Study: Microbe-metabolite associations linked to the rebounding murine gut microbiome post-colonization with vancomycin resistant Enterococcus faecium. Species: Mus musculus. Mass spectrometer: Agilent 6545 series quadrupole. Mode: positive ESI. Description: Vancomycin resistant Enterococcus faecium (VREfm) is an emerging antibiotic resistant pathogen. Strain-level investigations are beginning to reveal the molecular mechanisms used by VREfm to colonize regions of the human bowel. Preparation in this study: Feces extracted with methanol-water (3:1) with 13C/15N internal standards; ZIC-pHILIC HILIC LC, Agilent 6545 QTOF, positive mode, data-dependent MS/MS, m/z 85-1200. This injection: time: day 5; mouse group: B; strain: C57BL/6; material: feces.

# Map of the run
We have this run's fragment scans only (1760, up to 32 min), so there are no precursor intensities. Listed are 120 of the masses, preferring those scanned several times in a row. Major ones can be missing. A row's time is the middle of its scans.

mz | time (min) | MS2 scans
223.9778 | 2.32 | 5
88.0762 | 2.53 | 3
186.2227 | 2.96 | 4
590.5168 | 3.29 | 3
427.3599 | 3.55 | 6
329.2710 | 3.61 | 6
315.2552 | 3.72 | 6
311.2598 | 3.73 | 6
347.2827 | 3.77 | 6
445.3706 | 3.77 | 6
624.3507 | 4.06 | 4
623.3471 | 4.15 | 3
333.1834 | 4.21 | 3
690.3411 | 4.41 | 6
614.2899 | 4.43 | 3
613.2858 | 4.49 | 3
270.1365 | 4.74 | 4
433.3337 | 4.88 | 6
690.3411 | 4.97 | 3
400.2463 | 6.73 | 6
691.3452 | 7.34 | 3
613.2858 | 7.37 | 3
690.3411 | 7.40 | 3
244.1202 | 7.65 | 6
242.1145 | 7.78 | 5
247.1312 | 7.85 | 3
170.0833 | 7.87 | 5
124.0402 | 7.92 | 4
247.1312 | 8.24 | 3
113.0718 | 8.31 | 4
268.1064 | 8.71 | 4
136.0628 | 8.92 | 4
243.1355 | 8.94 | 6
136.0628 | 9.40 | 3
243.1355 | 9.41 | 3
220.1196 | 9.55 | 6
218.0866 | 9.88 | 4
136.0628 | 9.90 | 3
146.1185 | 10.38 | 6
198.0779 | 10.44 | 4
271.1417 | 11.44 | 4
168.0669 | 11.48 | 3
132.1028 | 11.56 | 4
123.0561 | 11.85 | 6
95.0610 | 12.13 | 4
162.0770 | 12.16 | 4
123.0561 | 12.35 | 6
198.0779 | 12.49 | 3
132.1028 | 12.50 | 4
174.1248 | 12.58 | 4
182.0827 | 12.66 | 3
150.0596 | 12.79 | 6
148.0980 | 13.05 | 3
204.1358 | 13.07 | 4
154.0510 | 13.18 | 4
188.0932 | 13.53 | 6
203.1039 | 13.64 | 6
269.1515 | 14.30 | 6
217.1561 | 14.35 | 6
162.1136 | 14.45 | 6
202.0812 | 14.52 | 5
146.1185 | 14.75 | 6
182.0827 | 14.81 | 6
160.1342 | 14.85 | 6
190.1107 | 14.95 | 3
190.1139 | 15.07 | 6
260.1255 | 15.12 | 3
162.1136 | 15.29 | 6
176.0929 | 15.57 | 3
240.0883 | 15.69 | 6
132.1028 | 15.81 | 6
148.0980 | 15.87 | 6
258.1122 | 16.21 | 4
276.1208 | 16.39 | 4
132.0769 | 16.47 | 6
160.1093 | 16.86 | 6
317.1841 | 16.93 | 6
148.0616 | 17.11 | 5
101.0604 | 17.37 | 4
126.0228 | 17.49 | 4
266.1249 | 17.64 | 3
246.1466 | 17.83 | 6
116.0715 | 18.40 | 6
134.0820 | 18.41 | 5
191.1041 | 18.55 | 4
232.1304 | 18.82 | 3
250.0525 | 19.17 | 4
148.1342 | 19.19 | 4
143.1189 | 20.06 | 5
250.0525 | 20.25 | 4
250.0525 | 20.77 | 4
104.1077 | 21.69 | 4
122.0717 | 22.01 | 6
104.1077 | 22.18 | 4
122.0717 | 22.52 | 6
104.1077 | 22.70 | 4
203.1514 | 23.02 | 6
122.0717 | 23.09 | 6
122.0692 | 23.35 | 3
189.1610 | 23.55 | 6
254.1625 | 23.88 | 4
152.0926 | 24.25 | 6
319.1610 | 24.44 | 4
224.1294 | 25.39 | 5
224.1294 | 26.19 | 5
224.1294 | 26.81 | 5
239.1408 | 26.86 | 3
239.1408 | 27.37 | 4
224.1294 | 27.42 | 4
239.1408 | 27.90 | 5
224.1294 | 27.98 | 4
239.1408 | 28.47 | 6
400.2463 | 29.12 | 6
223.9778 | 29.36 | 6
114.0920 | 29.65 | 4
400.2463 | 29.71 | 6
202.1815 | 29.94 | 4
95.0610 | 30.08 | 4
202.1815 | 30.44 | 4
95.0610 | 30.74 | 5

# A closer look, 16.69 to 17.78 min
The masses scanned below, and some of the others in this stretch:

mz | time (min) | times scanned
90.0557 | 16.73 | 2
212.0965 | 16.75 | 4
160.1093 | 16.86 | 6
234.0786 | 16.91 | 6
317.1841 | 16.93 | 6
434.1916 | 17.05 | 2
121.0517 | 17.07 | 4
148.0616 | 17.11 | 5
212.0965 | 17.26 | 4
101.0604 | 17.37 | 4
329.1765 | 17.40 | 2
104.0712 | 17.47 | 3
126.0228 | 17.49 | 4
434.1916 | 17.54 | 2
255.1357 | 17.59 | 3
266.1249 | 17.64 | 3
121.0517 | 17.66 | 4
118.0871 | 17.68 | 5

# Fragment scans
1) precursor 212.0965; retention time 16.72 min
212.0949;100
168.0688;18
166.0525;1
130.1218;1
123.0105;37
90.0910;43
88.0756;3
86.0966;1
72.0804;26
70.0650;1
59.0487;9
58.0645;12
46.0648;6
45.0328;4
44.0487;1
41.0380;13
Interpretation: The ion is C7H18NO4S+.
Peak formulas, by exact mass:
  41.0380: C3H5+
  45.0328: C2H5O+ (C5H13NO3S lost)
  46.0648: C2H8N+ (C5H10O4S lost)
  58.0645: C3H8N+ (C4H10O4S lost)
  59.0487: C3H7O+ (C4H11NO3S lost)
  72.0804: C4H10N+ (C3H8O4S lost)
  88.0756: C4H10NO+ (C3H8O3S lost)
  90.0910: C4H12NO+ (C3H6O3S lost)
  123.0105: C3H7O3S+ (C4H11NO lost)
  168.0688: C5H14NO3S+ (C2H4O lost)
  212.0949: precursor

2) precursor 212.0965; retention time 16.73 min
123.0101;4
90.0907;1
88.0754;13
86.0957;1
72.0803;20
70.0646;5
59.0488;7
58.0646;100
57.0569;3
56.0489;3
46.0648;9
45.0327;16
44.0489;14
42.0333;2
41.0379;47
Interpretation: [M]+ of C7H18NO4S, probably C[N+](C)(CCO)CCCS(=O)(=O)[O-].
Peak formulas, by exact mass:
  41.0379: C3H5+
  44.0489: C2H6N+ (C5H12O4S lost)
  45.0327: C2H5O+ (C5H13NO3S lost)
  46.0648: C2H8N+ (C5H10O4S lost)
  58.0646: C3H8N+ dimethyliminium
  59.0488: C3H7O+ (C4H11NO3S lost)
  70.0646: C4H8N+
  72.0803: C4H10N+ (C3H8O4S lost)
  88.0754: C4H10NO+ (C3H8O3S lost)
Candidates for C7H17NO4S [M]+, with the chance of each:
  C[N+](C)(CCO)CCCS(=O)(=O)[O-] (81%)
  not listed (19%)

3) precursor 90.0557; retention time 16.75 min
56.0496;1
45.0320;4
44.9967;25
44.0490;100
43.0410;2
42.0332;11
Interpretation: Likely formula C3H7NO2 ([M+H]+, ion C3H8NO2+).
Peak formulas, by exact mass:
  42.0332: C2H4N+ (CH4O2 lost)
  44.0490: C2H6N+ (CH2O2 lost)
  44.9967: CHO2+ (C2H7N lost)
Candidates for C3H7NO2 [M+H]+, with the chance of each:
  Alanine, CC(N)C(=O)O (48%)
  Sarcosine, CNCC(=O)O (10%)
  beta-Alanine, NCCC(=O)O (5%)
  not listed (37%)

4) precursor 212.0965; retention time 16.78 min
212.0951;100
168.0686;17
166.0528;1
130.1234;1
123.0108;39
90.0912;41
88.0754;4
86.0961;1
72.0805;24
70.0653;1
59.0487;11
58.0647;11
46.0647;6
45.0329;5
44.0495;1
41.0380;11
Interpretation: The ion is C7H18NO4S+. Class: Organic sulfonic acids and derivatives.
Peak formulas, by exact mass:
  41.0380: C3H5+
  45.0329: C2H5O+ (C5H13NO3S lost)
  46.0647: C2H8N+ (C5H10O4S lost)
  58.0647: C3H8N+ (C4H10O4S lost)
  59.0487: C3H7O+ (C4H11NO3S lost)
  72.0805: C4H10N+ (C3H8O4S lost)
  88.0754: C4H10NO+ (C3H8O3S lost)
  90.0912: C4H12NO+ (C3H6O3S lost)
  123.0108: C3H7O3S+ (C4H11NO lost)
  168.0686: C5H14NO3S+ (C2H4O lost)
  212.0951: precursor

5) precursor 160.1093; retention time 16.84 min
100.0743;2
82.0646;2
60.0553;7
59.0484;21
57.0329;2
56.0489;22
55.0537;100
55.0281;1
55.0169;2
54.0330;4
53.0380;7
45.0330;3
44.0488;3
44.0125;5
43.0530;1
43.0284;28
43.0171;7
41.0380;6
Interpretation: Likely formula C6H13N3O2 ([M+H]+, ion C6H14N3O2+).
Peak formulas, by exact mass:
  41.0380: C3H5+ (C3H9N3O2 lost)
  43.0171: C2H3O+ (C4H11N3O lost)
  44.0125: CH2NO+ (C5H12N2O lost)
  53.0380: C4H5+ (C2H9N3O2 lost)
  54.0330: C3H4N+ (C3H10N2O2 lost)
  55.0537: C4H7+ (C2H7N3O2 lost)
  56.0489: C3H6N+ (C3H8N2O2 lost)
  59.0484: C3H7O+ (C3H7N3O lost)
Candidates for C6H13N3O2 [M+H]+, with the chance of each:
  delta-guanidinovaleric acid, N=C(N)NCCCCC(=O)O (29%)
  not listed (71%)

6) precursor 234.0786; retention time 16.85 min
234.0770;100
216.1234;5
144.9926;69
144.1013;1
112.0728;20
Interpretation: Likely formula C7H17NO4S ([M+Na]+, ion C7H17NNaO4S+). Class: Organic sulfonic acids and derivatives.
Peak formulas, by exact mass:
  112.0728: C4H11NNaO+ (C3H6O3S lost)
  144.9926: C3H6NaO3S+ (C4H11NO lost)
  234.0770: precursor
Candidates for C7H17NO4S [M+Na]+, with the chance of each:
  C[N+](C)(CCO)CCCS(=O)(=O)[O-] (50%)
  not listed (50%)

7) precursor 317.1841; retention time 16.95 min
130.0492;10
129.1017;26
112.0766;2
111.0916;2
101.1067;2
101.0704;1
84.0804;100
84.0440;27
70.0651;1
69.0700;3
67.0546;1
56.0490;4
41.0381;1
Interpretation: Likely formula C13H24N4O5 ([M+H]+, ion C13H25N4O5+). Class: Polypeptides.
Peak formulas, by exact mass:
  56.0490: C3H6N+
  84.0440: C4H6NO+
  84.0804: C5H10N+
  129.1017: C6H13N2O+ (C7H12N2O4 lost)
  130.0492: C5H8NO3+ (C8H17N3O2 lost)
Candidates for C13H24N4O5 [M+H]+, with the chance of each:
  CC(=O)NC(C)C(=O)NCC(=O)NC(CCCCN)C(=O)O (in silico) (20%)
  not listed (80%)

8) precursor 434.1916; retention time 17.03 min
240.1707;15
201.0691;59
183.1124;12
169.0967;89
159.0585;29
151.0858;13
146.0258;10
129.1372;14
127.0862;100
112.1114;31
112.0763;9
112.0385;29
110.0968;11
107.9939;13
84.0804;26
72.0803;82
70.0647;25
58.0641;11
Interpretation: Likely formula C17H31N5O4S2 ([M+H]+, ion C17H32N5O4S2+).
Peak formulas, by exact mass:
  58.0641: C3H8N+
  70.0647: C4H8N+
  72.0803: C4H10N+
  84.0804: C5H10N+
  107.9939: C2H6NS2+
  110.0968: C7H12N+
  112.0385: C5H6NO2+
  112.0763: C6H10NO+
  112.1114: C7H14N+
  127.0862: C6H11N2O+
  146.0258: C5H8NO2S+
  151.0858: C8H11N2O+
  159.0585: C6H11N2OS+
  169.0967: C8H13N2O2+
  183.1124: C9H15N2O2+
  240.1707: C12H22N3O2+ (C5H10N2O2S2 lost)

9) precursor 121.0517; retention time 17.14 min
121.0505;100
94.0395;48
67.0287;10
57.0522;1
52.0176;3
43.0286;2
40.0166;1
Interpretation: [M+H]+ of C5H4N4, probably Purine, c1ncc2nc[nH]c2n1.
Peak formulas, by exact mass:
  52.0176: C3H2N+ (C2H3N3 lost)
  67.0287: C3H3N2+ (C2H2N2 lost)
  94.0395: C4H4N3+ (HCN lost)
  121.0505: precursor
Candidates for C5H4N4 [M+H]+, with the chance of each:
  Purine, c1ncc2nc[nH]c2n1 (86%)
  not listed (14%)

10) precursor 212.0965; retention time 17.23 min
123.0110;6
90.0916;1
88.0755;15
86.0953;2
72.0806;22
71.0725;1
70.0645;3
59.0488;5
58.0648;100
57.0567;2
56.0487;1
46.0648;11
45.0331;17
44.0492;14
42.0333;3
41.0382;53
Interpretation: [M]+ of C7H18NO4S, probably C[N+](C)(CCO)CCCS(=O)(=O)[O-]. Class: Organic sulfonic acids and derivatives.
Peak formulas, by exact mass:
  41.0382: C3H5+
  44.0492: C2H6N+ (C5H12O4S lost)
  45.0331: C2H5O+ (C5H13NO3S lost)
  46.0648: C2H8N+ (C5H10O4S lost)
  58.0648: C3H8N+ dimethyliminium
  59.0488: C3H7O+ (C4H11NO3S lost)
  72.0806: C4H10N+ (C3H8O4S lost)
  88.0755: C4H10NO+ (C3H8O3S lost)
  123.0110: C3H7O3S+ (C4H11NO lost)
Candidates for C7H17NO4S [M]+, with the chance of each:
  C[N+](C)(CCO)CCCS(=O)(=O)[O-] (81%)
  not listed (19%)

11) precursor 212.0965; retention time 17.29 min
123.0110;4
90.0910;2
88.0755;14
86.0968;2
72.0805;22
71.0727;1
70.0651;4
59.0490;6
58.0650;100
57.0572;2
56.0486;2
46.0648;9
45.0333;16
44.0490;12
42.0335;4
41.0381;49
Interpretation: [M]+ of C7H18NO4S, probably C[N+](C)(CCO)CCCS(=O)(=O)[O-].
Peak formulas, by exact mass:
  41.0381: C3H5+
  42.0335: C2H4N+
  44.0490: C2H6N+ (C5H12O4S lost)
  45.0333: C2H5O+ (C5H13NO3S lost)
  46.0648: C2H8N+ (C5H10O4S lost)
  58.0650: C3H8N+ dimethyliminium
  59.0490: C3H7O+ (C4H11NO3S lost)
  70.0651: C4H8N+
  72.0805: C4H10N+ (C3H8O4S lost)
  88.0755: C4H10NO+ (C3H8O3S lost)
Candidates for C7H17NO4S [M]+, with the chance of each:
  C[N+](C)(CCO)CCCS(=O)(=O)[O-] (81%)
  not listed (19%)

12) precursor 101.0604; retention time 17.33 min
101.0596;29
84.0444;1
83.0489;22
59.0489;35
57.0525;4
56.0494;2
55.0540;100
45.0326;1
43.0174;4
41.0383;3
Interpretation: Likely formula C5H8O2 ([M+H]+, ion C5H9O2+).
Peak formulas, by exact mass:
  43.0174: C2H3O+ (C3H6O lost)
  55.0540: C4H7+ (CH2O2 lost)
  59.0489: C3H7O+ (C2H2O lost)
  83.0489: C5H7O+ (H2O lost)
  101.0596: precursor
Candidates for C5H8O2 [M+H]+, with the chance of each:
  5-valerolactone, O=C1CCCCO1 (44%)
  Gamma-Valerolactone, CC1CCC(=O)O1 (5%)
  not listed (51%)

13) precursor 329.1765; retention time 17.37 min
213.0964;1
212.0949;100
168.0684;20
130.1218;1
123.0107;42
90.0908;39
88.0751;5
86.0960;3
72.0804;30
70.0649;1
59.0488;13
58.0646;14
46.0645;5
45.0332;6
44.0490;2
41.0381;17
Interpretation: Low-mass fragments fit 90.0908 C4H12NO+, 72.0804 C4H10N+, 59.0488 C3H7O+, 58.0646 C3H8N+, 45.0332 C2H5O+, 41.0381 C3H5+.

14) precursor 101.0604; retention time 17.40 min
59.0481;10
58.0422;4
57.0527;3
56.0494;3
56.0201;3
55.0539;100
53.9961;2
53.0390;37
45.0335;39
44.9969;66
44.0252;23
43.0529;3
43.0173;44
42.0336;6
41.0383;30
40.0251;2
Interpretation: Likely formula C5H8O2 ([M+H]+, ion C5H9O2+).
Peak formulas, by exact mass:
  41.0383: C3H5+ (C2H4O2 lost)
  43.0173: C2H3O+ (C3H6O lost)
  44.9969: CHO2+ (C4H8 lost)
  45.0335: C2H5O+ (C3H4O lost)
  53.0390: C4H5+ (CH4O2 lost)
  55.0539: C4H7+ (CH2O2 lost)
  59.0481: C3H7O+ (C2H2O lost)
Candidates for C5H8O2 [M+H]+, with the chance of each:
  4-pentenoic acid, C=CCCC(=O)O (5%)
  Tiglic acid, CC=C(C)C(=O)O (4%)
  Gamma-Valerolactone, CC1CCC(=O)O1 (4%)
  not listed (87%)

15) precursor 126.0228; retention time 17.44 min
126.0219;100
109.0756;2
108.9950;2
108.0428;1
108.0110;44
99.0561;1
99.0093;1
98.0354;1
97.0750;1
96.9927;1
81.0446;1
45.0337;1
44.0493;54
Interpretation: C2H7NO3S, seen as [M+H]+. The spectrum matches Taurine, NCCS(=O)(=O)O (MSI level 2).
Peak formulas, by exact mass:
  44.0493: C2H6N+ (H2O3S lost)
  45.0337: C2H5O+ (H3NO2S lost)
  108.0110: C2H6NO2S+ (H2O lost)
  108.9950: C2H5O3S+ (NH3 lost)
  126.0219: precursor

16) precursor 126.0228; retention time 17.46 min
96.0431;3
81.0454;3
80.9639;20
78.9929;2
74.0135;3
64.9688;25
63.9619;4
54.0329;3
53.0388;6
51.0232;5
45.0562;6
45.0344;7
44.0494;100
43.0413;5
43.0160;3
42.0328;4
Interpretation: Taurine, C2H7NO3S, [M+H]+, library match (level 2). SMILES NCCS(=O)(=O)O.
Peak formulas, by exact mass:
  42.0328: C2H4N+
  44.0494: C2H6N+ (H2O3S lost)
  45.0344: C2H5O+ (H3NO2S lost)
  64.9688: HO2S+ (C2H7NO lost)
  80.9639: HO3S+ (C2H7N lost)

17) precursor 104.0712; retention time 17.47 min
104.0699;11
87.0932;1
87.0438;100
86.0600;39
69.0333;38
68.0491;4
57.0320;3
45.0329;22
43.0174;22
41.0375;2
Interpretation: Putatively gamma-Aminobutyric acid (C4H9NO2, [M+H]+): NCCCC(=O)O.
Peak formulas, by exact mass:
  41.0375: C3H5+ (CH5NO2 lost)
  43.0174: C2H3O+ (C2H7NO lost)
  45.0329: C2H5O+ (C2H5NO lost)
  68.0491: C4H6N+ (2 H2O lost)
  69.0333: C4H5O+ (H2O + NH3 lost)
  86.0600: C4H8NO+ (H2O lost)
  87.0438: C4H7O2+ (NH3 lost)
  104.0699: precursor

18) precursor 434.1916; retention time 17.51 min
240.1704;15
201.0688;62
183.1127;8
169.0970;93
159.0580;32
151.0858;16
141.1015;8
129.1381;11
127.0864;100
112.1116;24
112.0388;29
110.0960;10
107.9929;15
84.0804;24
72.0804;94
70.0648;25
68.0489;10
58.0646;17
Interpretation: Likely formula C17H31N5O4S2 ([M+H]+, ion C17H32N5O4S2+).
Peak formulas, by exact mass:
  58.0646: C3H8N+
  68.0489: C4H6N+
  70.0648: C4H8N+
  72.0804: C4H10N+
  84.0804: C5H10N+
  107.9929: C2H6NS2+
  110.0960: C7H12N+
  112.0388: C5H6NO2+
  112.1116: C7H14N+
  127.0864: C6H11N2O+
  129.1381: C7H17N2+
  141.1015: C7H13N2O+
  151.0858: C8H11N2O+
  159.0580: C6H11N2OS+
  169.0970: C8H13N2O2+
  183.1127: C9H15N2O2+
  240.1704: C12H22N3O2+ (C5H10N2O2S2 lost)

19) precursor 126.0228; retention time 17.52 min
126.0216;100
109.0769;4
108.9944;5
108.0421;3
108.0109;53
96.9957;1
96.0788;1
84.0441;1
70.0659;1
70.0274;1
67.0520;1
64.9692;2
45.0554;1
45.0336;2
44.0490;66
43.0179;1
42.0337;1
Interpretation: Taurine, C2H7NO3S, [M+H]+, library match (level 2). SMILES NCCS(=O)(=O)O.
Peak formulas, by exact mass:
  44.0490: C2H6N+ (H2O3S lost)
  45.0336: C2H5O+ (H3NO2S lost)
  96.9957: CH5O3S+ (CH3N lost)
  108.0109: C2H6NO2S+ (H2O lost)
  108.9944: C2H5O3S+ (NH3 lost)
  126.0216: precursor

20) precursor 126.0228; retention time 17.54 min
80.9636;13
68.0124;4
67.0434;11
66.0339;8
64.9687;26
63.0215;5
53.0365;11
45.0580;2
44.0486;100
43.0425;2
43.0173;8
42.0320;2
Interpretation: [M+H]+ of C2H7NO3S, probably Taurine, NCCS(=O)(=O)O. Class: Organic sulfonic acids and derivatives. This scan alone may not settle the call.
Peak formulas, by exact mass:
  43.0173: C2H3O+
  44.0486: C2H6N+ (H2O3S lost)
  64.9687: HO2S+ (C2H7NO lost)
  80.9636: HO3S+ (C2H7N lost)
Candidates for C2H7NO3S [M+H]+, with the chance of each:
  Taurine, NCCS(=O)(=O)O (89%)
  not listed (11%)

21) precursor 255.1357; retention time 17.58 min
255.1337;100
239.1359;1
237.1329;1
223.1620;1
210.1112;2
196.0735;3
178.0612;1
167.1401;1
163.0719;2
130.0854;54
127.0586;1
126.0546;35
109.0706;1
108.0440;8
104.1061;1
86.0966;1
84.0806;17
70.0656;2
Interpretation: Likely formula C12H18N2O4 ([M+H]+, ion C12H19N2O4+).
Peak formulas, by exact mass:
  84.0806: C5H10N+ (C7H9NO4 lost)
  108.0440: C6H6NO+ (C6H13NO3 lost)
  126.0546: C6H8NO2+ (C6H11NO2 lost)
  130.0854: C6H12NO2+ (C6H7NO2 lost)
  255.1337: precursor
Candidates, with the chance of each:
  NC(CCCC[n+]1cc(O)cc(CO)c1)C(=O)O as [M]+ (12%)
  Pyridosine, Cc1cc(=O)c(O)cn1CCCCC(N)C(=O)O as [M+H]+ (10%)
  Cc1c(O)c(=O)ccn1CCCCC(N)C(=O)O as [M+H]+ (4%)
  not listed (74%)

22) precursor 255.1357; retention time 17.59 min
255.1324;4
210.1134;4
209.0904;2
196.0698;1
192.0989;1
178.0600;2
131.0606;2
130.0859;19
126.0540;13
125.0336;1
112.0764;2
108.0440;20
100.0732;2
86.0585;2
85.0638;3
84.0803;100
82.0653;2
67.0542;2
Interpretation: Likely formula C12H18N2O4 ([M+H]+, ion C12H19N2O4+). Class: Carboxylic acids and derivatives.
Peak formulas, by exact mass:
  84.0803: C5H10N+ (C7H9NO4 lost)
  108.0440: C6H6NO+ (C6H13NO3 lost)
  126.0540: C6H8NO2+ (C6H11NO2 lost)
  130.0859: C6H12NO2+ (C6H7NO2 lost)
  255.1324: precursor
Candidates, with the chance of each:
  NC(CCCC[n+]1cc(O)cc(CO)c1)C(=O)O as [M]+ (12%)
  Pyridosine, Cc1cc(=O)c(O)cn1CCCCC(N)C(=O)O as [M+H]+ (10%)
  Cc1c(O)c(=O)ccn1CCCCC(N)C(=O)O as [M+H]+ (4%)
  not listed (74%)

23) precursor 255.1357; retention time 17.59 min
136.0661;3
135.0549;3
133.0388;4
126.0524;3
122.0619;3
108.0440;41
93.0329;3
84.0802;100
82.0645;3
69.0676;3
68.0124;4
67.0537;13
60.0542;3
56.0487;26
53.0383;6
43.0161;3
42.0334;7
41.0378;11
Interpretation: Likely formula C12H18N2O4 ([M+H]+, ion C12H19N2O4+).
Peak formulas, by exact mass:
  41.0378: C3H5+
  42.0334: C2H4N+
  53.0383: C4H5+
  56.0487: C3H6N+ (C9H13NO4 lost)
  67.0537: C5H7+ (C7H12N2O4 lost)
  68.0124: C3H2NO+ (C9H17NO3 lost)
  84.0802: C5H10N+ (C7H9NO4 lost)
  108.0440: C6H6NO+ (C6H13NO3 lost)

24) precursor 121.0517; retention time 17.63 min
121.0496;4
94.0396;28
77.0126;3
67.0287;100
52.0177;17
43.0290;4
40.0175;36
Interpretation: Neutral formula C5H4N4 ([M+H]+); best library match Purine, SMILES c1nc2cncnc2[nH]1.
Peak formulas, by exact mass:
  40.0175: C2H2N+ (C3H3N3 lost)
  52.0177: C3H2N+ (C2H3N3 lost)
  67.0287: C3H3N2+ (C2H2N2 lost)
  94.0396: C4H4N3+ (HCN lost)
  121.0496: precursor

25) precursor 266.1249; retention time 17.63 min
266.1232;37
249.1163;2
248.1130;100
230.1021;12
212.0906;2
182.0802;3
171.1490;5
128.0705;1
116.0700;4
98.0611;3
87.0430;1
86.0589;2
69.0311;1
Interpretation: Likely formula C10H19NO7 ([M+H]+, ion C10H20NO7+).
Peak formulas, by exact mass:
  116.0700: C5H10NO2+ (C5H10O5 lost)
  230.1021: C10H16NO5+ (2 H2O lost)
  248.1130: C10H18NO6+ (H2O lost)
  266.1232: precursor
Candidates for C10H19NO7 [M+H]+, with the chance of each:
  1-[(3-carboxypropyl)amino]-1-deoxy-fructofuranose, O=C(O)CCCNCC1(O)OC(CO)C(O)C1O (11%)
  O=C(O)CCCNCC1(O)OCC(O)C(O)C1O (8%)
  O=C(O)CCCNCC(=O)C(O)C(O)C(O)CO (6%)
  O=CC(NCCCC(=O)O)C(O)C(O)C(O)CO (in silico) (3%)
  not listed (72%)

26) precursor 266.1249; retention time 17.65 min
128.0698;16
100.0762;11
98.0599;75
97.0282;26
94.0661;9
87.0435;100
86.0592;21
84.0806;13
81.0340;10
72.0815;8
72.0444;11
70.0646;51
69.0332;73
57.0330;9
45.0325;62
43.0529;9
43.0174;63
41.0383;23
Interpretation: Likely formula C10H19NO7 ([M+H]+, ion C10H20NO7+).
Peak formulas, by exact mass:
  41.0383: C3H5+
  43.0174: C2H3O+
  45.0325: C2H5O+
  57.0330: C3H5O+
  69.0332: C4H5O+ (C6H15NO6 lost)
  70.0646: C4H8N+ (C6H12O7 lost)
  72.0444: C3H6NO+ (C7H14O6 lost)
  72.0815: C4H10N+ (C6H10O7 lost)
  81.0340: C5H5O+
  84.0806: C5H10N+ (C5H10O7 lost)
  86.0592: C4H8NO+ (C6H12O6 lost)
  87.0435: C4H7O2+ (C6H13NO5 lost)
  97.0282: C5H5O2+
  98.0599: C5H8NO+ (C5H12O6 lost)
  100.0762: C5H10NO+ (C5H10O6 lost)
  128.0698: C6H10NO2+ (C4H10O5 lost)
Candidates for C10H19NO7 [M+H]+, with the chance of each:
  O=C(O)CCCNCC1(O)OCC(O)C(O)C1O (18%)
  1-[(3-carboxypropyl)amino]-1-deoxy-fructofuranose, O=C(O)CCCNCC1(O)OC(CO)C(O)C1O (17%)
  not listed (65%)

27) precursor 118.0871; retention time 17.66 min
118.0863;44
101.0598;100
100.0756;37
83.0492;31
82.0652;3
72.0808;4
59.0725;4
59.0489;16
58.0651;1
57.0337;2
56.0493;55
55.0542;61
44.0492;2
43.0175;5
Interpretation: Tentative: 5-aminopentanoate (C5H11NO2, [M+H]+), NCCCCC(=O)O, or a close isomer. Alternative with the same formula: 3-Amino-2,2-dimethylpropanoic acid (CC(C)(CN)C(=O)O).
Peak formulas, by exact mass:
  43.0175: C2H3O+ (C3H9NO lost)
  44.0492: C2H6N+ (C3H6O2 lost)
  55.0542: C4H7+ (CH5NO2 lost)
  56.0493: C3H6N+ (C2H6O2 lost)
  57.0337: C3H5O+ (C2H7NO lost)
  59.0489: C3H7O+ (C2H5NO lost)
  72.0808: C4H10N+ (CH2O2 lost)
  82.0652: C5H8N+ (2 H2O lost)
  83.0492: C5H7O+ (H2O + NH3 lost)
  100.0756: C5H10NO+ (H2O lost)
  101.0598: C5H9O2+ (NH3 lost)
  118.0863: precursor

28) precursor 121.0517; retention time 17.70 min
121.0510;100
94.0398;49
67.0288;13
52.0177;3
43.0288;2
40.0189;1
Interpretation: C5H4N4, seen as [M+H]+. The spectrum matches Purine, c1ncc2nc[nH]c2n1 (MSI level 2).
Peak formulas, by exact mass:
  40.0189: C2H2N+ (C3H3N3 lost)
  52.0177: C3H2N+ (C2H3N3 lost)
  67.0288: C3H3N2+ (C2H2N2 lost)
  94.0398: C4H4N3+ (HCN lost)
  121.0510: precursor

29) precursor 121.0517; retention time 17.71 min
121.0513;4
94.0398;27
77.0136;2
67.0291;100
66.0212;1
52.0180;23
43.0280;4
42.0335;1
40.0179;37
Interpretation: C5H4N4, seen as [M+H]+. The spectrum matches Purine, c1ncc2nc[nH]c2n1 (MSI level 2).
Peak formulas, by exact mass:
  40.0179: C2H2N+ (C3H3N3 lost)
  52.0180: C3H2N+ (C2H3N3 lost)
  67.0291: C3H3N2+ (C2H2N2 lost)
  94.0398: C4H4N3+ (HCN lost)
  121.0513: precursor

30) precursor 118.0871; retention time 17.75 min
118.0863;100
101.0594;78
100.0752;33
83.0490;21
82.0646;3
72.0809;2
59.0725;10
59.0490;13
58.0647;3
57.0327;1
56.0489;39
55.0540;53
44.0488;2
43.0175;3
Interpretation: Level 3: C5H11NO2 | [M+H]+ | 5-aminopentanoate or isomer | C(CN)CCC(=O)O Could also be 3-Amino-2,2-dimethylpropanoic acid (CC(C)(CN)C(=O)O).
Peak formulas, by exact mass:
  55.0540: C4H7+ (CH5NO2 lost)
  56.0489: C3H6N+ (C2H6O2 lost)
  58.0647: C3H8N+ (C2H4O2 lost)
  59.0490: C3H7O+ (C2H5NO lost)
  72.0809: C4H10N+ (CH2O2 lost)
  82.0646: C5H8N+ (2 H2O lost)
  83.0490: C5H7O+ (H2O + NH3 lost)
  100.0752: C5H10NO+ (H2O lost)
  101.0594: C5H9O2+ (NH3 lost)
  118.0863: precursor

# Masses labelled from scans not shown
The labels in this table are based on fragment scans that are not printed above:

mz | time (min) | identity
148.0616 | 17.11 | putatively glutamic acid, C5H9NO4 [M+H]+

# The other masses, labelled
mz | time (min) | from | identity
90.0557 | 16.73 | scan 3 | probably C3H7NO2 [M+H]+
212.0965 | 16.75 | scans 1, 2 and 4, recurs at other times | likely C[N+](C)(CCO)CCCS(=O)(=O)[O-], C7H18NO4S [M]+, usually a lab contaminant (perhaps background, or a peak's tail)
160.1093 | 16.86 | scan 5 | probably C6H13N3O2 [M+H]+
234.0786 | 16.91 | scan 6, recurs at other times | probably C7H17NO4S [M+Na]+ (perhaps background, or a peak's tail)
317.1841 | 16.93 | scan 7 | probably C13H24N4O5 [M+H]+
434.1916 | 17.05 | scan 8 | probably C17H31N5O4S2 [M+H]+
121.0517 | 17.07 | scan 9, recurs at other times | likely Purine, C5H4N4 [M+H]+ (perhaps background, or a peak's tail)
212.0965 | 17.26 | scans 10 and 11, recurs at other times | likely C[N+](C)(CCO)CCCS(=O)(=O)[O-], C7H18NO4S [M]+, usually a lab contaminant (perhaps background, or a peak's tail)
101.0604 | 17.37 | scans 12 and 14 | probably C5H8O2 [M+H]+
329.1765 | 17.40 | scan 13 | unlabelled
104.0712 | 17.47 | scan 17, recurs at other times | putatively gamma-Aminobutyric acid, C4H9NO2 [M+H]+ (perhaps background, or a peak's tail)
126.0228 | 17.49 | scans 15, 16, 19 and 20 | putatively Taurine, C2H7NO3S [M+H]+
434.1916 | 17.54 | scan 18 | probably C17H31N5O4S2 [M+H]+
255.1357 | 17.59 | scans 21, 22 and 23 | probably C12H18N2O4 [M+H]+
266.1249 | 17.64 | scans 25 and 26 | probably C10H19NO7 [M+H]+
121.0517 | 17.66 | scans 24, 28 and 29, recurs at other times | putatively Purine, C5H4N4 [M+H]+ (perhaps background, or a peak's tail)
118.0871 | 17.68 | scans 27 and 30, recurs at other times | tentatively 5-aminopentanoate or an isomer, C5H11NO2 [M+H]+ (perhaps background, or a peak's tail)